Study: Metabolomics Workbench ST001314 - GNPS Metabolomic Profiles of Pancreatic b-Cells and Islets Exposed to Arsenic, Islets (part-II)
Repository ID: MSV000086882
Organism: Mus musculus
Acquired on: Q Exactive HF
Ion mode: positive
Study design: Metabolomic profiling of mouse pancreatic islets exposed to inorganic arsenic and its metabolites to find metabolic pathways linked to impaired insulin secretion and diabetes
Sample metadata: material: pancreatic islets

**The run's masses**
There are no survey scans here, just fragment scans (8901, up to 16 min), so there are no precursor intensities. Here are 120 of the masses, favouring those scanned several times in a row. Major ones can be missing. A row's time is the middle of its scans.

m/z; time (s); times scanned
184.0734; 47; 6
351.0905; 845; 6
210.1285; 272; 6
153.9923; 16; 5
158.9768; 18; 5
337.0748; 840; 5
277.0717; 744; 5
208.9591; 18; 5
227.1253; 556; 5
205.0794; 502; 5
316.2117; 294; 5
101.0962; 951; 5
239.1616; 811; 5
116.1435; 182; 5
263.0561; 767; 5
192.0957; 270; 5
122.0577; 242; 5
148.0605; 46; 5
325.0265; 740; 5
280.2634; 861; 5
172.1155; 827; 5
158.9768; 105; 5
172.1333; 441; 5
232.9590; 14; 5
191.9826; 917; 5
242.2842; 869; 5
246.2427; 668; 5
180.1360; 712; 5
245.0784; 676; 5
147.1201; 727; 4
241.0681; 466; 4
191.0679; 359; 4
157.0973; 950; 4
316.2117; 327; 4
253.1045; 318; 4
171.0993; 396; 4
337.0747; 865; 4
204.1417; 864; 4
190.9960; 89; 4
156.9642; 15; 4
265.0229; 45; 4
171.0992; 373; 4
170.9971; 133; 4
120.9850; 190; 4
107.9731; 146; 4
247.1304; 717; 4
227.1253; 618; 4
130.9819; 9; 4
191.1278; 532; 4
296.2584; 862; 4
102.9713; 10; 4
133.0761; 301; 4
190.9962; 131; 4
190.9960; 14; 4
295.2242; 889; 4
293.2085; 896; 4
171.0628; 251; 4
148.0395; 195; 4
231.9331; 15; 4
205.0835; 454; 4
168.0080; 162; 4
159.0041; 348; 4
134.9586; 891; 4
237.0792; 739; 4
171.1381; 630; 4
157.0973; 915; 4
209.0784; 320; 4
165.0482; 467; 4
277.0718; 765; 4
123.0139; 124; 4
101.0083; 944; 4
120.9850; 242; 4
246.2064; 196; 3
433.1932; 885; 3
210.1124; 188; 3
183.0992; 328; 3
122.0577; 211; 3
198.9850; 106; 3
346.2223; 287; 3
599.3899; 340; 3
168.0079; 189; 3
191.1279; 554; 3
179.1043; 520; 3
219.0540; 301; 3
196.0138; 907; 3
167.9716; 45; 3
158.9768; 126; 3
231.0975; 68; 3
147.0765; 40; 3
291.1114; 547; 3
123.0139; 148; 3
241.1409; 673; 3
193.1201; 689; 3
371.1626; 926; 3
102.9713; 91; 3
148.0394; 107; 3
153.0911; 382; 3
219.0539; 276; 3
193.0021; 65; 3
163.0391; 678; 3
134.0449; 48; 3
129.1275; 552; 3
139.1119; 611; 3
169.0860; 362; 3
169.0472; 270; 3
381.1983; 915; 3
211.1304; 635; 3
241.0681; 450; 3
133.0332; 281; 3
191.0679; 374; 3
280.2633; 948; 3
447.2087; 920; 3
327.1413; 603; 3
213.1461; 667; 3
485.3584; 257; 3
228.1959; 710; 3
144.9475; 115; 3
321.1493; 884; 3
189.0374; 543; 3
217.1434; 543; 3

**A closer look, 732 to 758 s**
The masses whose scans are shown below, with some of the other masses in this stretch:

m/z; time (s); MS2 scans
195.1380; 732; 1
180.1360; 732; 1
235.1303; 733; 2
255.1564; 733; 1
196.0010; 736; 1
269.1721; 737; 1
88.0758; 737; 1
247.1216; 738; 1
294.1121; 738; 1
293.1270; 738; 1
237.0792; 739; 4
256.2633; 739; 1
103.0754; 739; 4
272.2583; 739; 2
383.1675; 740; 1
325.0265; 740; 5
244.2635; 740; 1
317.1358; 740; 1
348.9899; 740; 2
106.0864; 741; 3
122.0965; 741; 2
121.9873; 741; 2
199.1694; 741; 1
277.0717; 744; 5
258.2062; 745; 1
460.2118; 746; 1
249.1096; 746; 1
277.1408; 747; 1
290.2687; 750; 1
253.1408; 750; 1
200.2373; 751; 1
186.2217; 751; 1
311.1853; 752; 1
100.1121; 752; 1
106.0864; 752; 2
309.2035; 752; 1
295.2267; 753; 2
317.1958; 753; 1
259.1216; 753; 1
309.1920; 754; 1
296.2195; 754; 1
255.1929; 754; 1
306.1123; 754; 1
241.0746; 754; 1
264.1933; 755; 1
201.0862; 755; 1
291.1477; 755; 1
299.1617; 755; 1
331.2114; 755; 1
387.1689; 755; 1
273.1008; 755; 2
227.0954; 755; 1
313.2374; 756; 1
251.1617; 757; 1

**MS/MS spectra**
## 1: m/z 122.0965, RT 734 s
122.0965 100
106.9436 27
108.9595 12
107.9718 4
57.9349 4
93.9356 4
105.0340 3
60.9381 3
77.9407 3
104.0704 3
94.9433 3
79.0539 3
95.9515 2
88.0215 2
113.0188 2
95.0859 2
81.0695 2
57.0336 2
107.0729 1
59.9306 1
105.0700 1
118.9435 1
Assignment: Ion formula probably C8H12N+. The call may need more than this one scan.

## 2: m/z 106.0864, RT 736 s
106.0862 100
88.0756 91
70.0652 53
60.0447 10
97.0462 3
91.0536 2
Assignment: [M+H]+ of C4H11NO2: Diethanolamine, OCCNCCO. Class: Organonitrogen compounds.
Annotated peaks:
  m/z 60.0447 C2H6NO+ (C2H6O lost)
  m/z 70.0652 C4H8N+ (2 H2O lost)
  m/z 88.0756 C4H10NO+ (H2O lost)
  m/z 106.0862 C4H12NO2+ (precursor)
Chance of each structure for C4H11NO2 [M+H]+:
  Diethanolamine, OCCNCCO 0.92
  something else 0.08

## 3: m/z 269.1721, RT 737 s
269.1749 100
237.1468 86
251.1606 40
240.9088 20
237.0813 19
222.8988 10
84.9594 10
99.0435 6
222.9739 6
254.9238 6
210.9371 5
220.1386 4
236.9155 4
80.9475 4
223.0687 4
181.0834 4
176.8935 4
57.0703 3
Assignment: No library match. No confident formula. Mass differences fit H2O to 251.1606, CH4O to 237.1468.

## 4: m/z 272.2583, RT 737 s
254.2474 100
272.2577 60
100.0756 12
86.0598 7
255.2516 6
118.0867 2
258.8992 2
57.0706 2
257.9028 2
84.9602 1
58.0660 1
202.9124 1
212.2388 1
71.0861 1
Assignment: Likely formula C16H33NO2 ([M+H]+, ion C16H34NO2+).
Annotated peaks:
  m/z 86.0598 C4H8NO+
  m/z 100.0756 C5H10NO+
  m/z 254.2474 C16H32NO+ (H2O lost)
  m/z 272.2577 C16H34NO2+ (precursor)
Chance of each structure for C16H33NO2 [M+H]+:
  CCCCCCCCCCCCN1CCOC(O)C1 (in silico) 0.11
  something else 0.89

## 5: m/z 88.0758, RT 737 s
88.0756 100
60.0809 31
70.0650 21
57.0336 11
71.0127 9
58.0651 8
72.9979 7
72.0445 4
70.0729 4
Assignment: Ion formula C4H10NO+; adduct and structure open.
Annotated peaks:
  m/z 57.0336 C3H5O+ (CH5N lost)
  m/z 58.0651 C3H8N+ (CH2O lost)
  m/z 60.0809 C3H10N+ (CO lost)
  m/z 70.0650 C4H8N+ (H2O lost)
  m/z 72.0445 C3H6NO+ (CH4 lost)
  m/z 88.0756 C4H10NO+ (precursor)

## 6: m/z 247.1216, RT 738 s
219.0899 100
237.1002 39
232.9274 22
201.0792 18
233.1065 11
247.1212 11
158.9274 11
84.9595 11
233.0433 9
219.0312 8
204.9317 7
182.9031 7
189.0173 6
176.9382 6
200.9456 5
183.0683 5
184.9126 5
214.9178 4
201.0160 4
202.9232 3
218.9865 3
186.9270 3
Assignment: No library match. No confident formula. Mass differences fit C2H4 to 219.0899, C2H6O to 201.0792.

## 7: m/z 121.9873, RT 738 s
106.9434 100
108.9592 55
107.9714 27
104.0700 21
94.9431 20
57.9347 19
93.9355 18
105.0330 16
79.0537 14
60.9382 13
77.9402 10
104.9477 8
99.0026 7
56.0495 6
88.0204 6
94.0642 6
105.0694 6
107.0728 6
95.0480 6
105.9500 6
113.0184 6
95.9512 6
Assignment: Likely inorganic or metal-containing ion.

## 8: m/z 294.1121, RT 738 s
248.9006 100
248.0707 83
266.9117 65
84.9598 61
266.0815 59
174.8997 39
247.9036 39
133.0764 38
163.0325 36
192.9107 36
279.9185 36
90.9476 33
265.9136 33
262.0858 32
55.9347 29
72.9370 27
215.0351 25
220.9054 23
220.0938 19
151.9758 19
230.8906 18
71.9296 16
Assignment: Likely iron adduct ion: FeC11H26O5+. This scan alone may not settle the call.

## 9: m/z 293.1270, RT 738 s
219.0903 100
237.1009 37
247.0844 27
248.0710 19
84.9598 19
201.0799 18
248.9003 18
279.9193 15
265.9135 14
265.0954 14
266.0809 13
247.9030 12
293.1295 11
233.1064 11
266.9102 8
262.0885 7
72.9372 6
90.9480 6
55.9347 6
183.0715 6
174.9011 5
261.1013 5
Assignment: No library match. No confident formula. Mass differences fit C2H4 to 265.0954, C2H6O to 247.0844, C2H4O2 to 233.1064.

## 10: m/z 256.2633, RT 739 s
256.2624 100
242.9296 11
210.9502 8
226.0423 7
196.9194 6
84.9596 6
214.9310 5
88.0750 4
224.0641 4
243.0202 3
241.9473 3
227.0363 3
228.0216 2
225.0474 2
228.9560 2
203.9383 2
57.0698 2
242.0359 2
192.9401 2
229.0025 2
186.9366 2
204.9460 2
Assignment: Ion formula probably C16H34NO+. The call may need more than this one scan.

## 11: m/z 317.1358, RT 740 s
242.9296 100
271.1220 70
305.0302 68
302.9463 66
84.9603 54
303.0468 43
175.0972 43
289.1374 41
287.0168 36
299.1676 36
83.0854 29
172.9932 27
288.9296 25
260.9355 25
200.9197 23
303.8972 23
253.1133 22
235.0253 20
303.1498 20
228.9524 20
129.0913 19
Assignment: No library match. No confident formula.

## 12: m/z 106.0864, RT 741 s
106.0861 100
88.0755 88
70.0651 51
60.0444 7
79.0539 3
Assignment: [M+H]+ of C4H11NO2: Diethanolamine, OCCNCCO. Class: Organonitrogen compounds.
Annotated peaks:
  m/z 60.0444 C2H6NO+ (C2H6O lost)
  m/z 70.0651 C4H8N+ (2 H2O lost)
  m/z 88.0755 C4H10NO+ (H2O lost)
  m/z 106.0861 C4H12NO2+ (precursor)
Chance of each structure for C4H11NO2 [M+H]+:
  Diethanolamine, OCCNCCO 0.92
  something else 0.08

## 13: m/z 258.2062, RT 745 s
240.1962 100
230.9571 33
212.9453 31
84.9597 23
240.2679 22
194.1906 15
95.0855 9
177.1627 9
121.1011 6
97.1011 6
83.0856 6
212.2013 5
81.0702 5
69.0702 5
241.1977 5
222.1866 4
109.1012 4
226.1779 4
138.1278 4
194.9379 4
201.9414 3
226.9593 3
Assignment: Likely formula C14H27NO3 ([M+H]+, ion C14H28NO3+).
Annotated peaks:
  m/z 69.0702 C5H9+
  m/z 81.0702 C6H9+
  m/z 83.0856 C6H11+
  m/z 95.0855 C7H11+
  m/z 97.1011 C7H13+
  m/z 121.1011 C9H13+
  m/z 177.1627 C13H21+
  m/z 194.1906 C13H24N+ (CH2O2 + H2O lost)
  m/z 212.2013 C13H26NO+ (CH2O2 lost)
  m/z 240.1962 C14H26NO2+ (H2O lost)

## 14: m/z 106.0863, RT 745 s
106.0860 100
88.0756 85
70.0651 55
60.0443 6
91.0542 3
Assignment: [M+H]+ of C4H11NO2: Diethanolamine, OCCNCCO. Class: Organonitrogen compounds.
Annotated peaks:
  m/z 60.0443 C2H6NO+ (C2H6O lost)
  m/z 70.0651 C4H8N+ (2 H2O lost)
  m/z 88.0756 C4H10NO+ (H2O lost)
  m/z 106.0860 C4H12NO2+ (precursor)
Chance of each structure for C4H11NO2 [M+H]+:
  Diethanolamine, OCCNCCO 0.92
  something else 0.08

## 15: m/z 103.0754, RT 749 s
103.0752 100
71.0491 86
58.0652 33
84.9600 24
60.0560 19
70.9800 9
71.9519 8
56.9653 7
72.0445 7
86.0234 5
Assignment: Likely formula C5H10O2 ([M+H]+, ion C5H11O2+).
Annotated peaks:
  m/z 71.0491 C4H7O+ (CH4O lost)
  m/z 103.0752 C5H11O2+ (precursor)
Chance of each structure for C5H10O2 [M+H]+:
  Methyl isobutyrate, COC(=O)C(C)C 0.44
  Methyl butyrate, CCCC(=O)OC 0.09
  something else 0.47

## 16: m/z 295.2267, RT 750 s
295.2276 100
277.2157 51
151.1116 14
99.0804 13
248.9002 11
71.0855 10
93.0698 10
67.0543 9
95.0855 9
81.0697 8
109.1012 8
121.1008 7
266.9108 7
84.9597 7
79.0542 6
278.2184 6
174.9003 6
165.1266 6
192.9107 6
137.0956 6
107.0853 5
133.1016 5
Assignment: Ion formula C18H31O3+; adduct and structure open.
Annotated peaks:
  m/z 67.0543 C5H7+
  m/z 71.0855 C5H11+
  m/z 79.0542 C6H7+
  m/z 81.0697 C6H9+
  m/z 93.0698 C7H9+
  m/z 95.0855 C7H11+
  m/z 99.0804 C6H11O+
  m/z 107.0853 C8H11+
  m/z 109.1012 C8H13+
  m/z 121.1008 C9H13+
  m/z 133.1016 C10H13+
  m/z 137.0956 C9H13O+
  m/z 151.1116 C10H15O+
  m/z 165.1266 C11H17O+
  m/z 277.2157 C18H29O2+ (H2O lost)
  m/z 295.2276 C18H31O3+ (precursor)

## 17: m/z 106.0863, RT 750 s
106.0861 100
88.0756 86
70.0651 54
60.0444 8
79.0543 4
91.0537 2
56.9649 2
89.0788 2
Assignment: [M+H]+ of C4H11NO2: Diethanolamine, OCCNCCO. Class: Organonitrogen compounds.
Annotated peaks:
  m/z 60.0444 C2H6NO+ (C2H6O lost)
  m/z 70.0651 C4H8N+ (2 H2O lost)
  m/z 88.0756 C4H10NO+ (H2O lost)
  m/z 106.0861 C4H12NO2+ (precursor)
Chance of each structure for C4H11NO2 [M+H]+:
  Diethanolamine, OCCNCCO 0.92
  something else 0.08

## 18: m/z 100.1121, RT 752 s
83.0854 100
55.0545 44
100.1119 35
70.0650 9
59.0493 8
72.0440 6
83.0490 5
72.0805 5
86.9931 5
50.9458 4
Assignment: Ion formula C6H14N+; adduct and structure open. Class: Organonitrogen compounds.
Annotated peaks:
  m/z 55.0545 C4H7+ (C2H7N lost)
  m/z 70.0650 C4H8N+ (C2H6 lost)
  m/z 72.0805 C4H10N+ (C2H4 lost)
  m/z 83.0854 C6H11+ (NH3 lost)
  m/z 100.1119 C6H14N+ (precursor)

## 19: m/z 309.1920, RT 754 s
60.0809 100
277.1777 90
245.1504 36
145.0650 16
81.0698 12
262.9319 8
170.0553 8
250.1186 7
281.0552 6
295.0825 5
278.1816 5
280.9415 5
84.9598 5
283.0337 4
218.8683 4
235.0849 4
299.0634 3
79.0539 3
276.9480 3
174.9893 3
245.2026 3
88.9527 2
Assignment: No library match. No confident formula.

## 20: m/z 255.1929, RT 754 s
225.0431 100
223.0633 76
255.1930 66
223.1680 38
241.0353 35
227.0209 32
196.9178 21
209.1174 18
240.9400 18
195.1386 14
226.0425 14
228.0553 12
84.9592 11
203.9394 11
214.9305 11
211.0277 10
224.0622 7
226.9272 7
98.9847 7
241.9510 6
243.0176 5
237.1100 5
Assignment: Likely magnesium adduct ion: MgC15H28Na+.

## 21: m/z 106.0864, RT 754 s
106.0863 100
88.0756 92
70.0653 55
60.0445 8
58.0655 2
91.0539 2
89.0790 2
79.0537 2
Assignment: [M+H]+ of C4H11NO2: Diethanolamine, OCCNCCO. Class: Organonitrogen compounds.
Annotated peaks:
  m/z 60.0445 C2H6NO+ (C2H6O lost)
  m/z 70.0653 C4H8N+ (2 H2O lost)
  m/z 88.0756 C4H10NO+ (H2O lost)
  m/z 106.0863 C4H12NO2+ (precursor)
Chance of each structure for C4H11NO2 [M+H]+:
  Diethanolamine, OCCNCCO 0.92
  something else 0.08

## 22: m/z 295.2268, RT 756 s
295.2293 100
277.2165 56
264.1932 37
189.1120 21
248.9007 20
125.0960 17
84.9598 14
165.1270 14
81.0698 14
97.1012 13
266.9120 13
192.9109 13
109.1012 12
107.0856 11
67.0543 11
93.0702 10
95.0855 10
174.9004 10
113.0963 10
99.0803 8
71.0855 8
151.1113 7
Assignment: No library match. No confident formula. Mass differences fit H2O to 277.2165.

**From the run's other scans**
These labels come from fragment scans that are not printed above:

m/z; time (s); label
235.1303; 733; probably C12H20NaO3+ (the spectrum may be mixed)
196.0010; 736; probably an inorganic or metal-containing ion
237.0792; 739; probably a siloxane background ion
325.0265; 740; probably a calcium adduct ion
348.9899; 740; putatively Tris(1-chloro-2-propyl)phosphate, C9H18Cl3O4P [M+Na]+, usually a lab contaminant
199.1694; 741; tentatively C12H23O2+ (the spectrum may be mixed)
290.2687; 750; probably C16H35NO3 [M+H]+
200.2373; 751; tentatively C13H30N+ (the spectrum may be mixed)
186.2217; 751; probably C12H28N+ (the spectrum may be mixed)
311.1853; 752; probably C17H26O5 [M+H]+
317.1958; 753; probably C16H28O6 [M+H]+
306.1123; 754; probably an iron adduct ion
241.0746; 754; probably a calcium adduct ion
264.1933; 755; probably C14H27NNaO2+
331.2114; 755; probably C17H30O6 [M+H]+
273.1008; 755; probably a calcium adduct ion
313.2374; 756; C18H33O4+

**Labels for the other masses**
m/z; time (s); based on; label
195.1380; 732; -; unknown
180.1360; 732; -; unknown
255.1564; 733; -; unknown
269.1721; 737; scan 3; unknown
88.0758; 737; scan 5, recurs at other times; C4H10NO+ (perhaps background, or a peak's tail)
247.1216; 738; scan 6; unknown
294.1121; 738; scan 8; probably an iron adduct ion
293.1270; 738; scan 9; unknown
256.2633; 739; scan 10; tentatively C16H34NO+
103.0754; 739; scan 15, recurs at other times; probably C5H10O2 [M+H]+ (perhaps background, or a peak's tail)
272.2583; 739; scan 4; probably C16H33NO2 [M+H]+
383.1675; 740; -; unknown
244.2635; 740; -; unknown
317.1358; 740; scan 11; unknown
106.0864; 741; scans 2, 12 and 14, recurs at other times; Diethanolamine, C4H11NO2 [M+H]+, usually a lab contaminant (perhaps background, or a peak's tail)
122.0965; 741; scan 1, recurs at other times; tentatively C8H12N+ (perhaps background, or a peak's tail)
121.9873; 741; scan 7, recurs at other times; probably an inorganic or metal-containing ion (perhaps background, or a peak's tail)
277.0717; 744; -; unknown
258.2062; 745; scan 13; probably C14H27NO3 [M+H]+
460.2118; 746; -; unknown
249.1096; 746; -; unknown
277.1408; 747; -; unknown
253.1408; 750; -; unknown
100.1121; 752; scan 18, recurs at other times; C6H14N+ (perhaps background, or a peak's tail)
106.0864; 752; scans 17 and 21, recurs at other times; Diethanolamine, C4H11NO2 [M+H]+, usually a lab contaminant (perhaps background, or a peak's tail)
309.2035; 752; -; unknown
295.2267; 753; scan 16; C18H31O3+
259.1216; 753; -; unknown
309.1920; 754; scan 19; unknown
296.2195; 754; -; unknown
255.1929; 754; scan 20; probably a magnesium adduct ion
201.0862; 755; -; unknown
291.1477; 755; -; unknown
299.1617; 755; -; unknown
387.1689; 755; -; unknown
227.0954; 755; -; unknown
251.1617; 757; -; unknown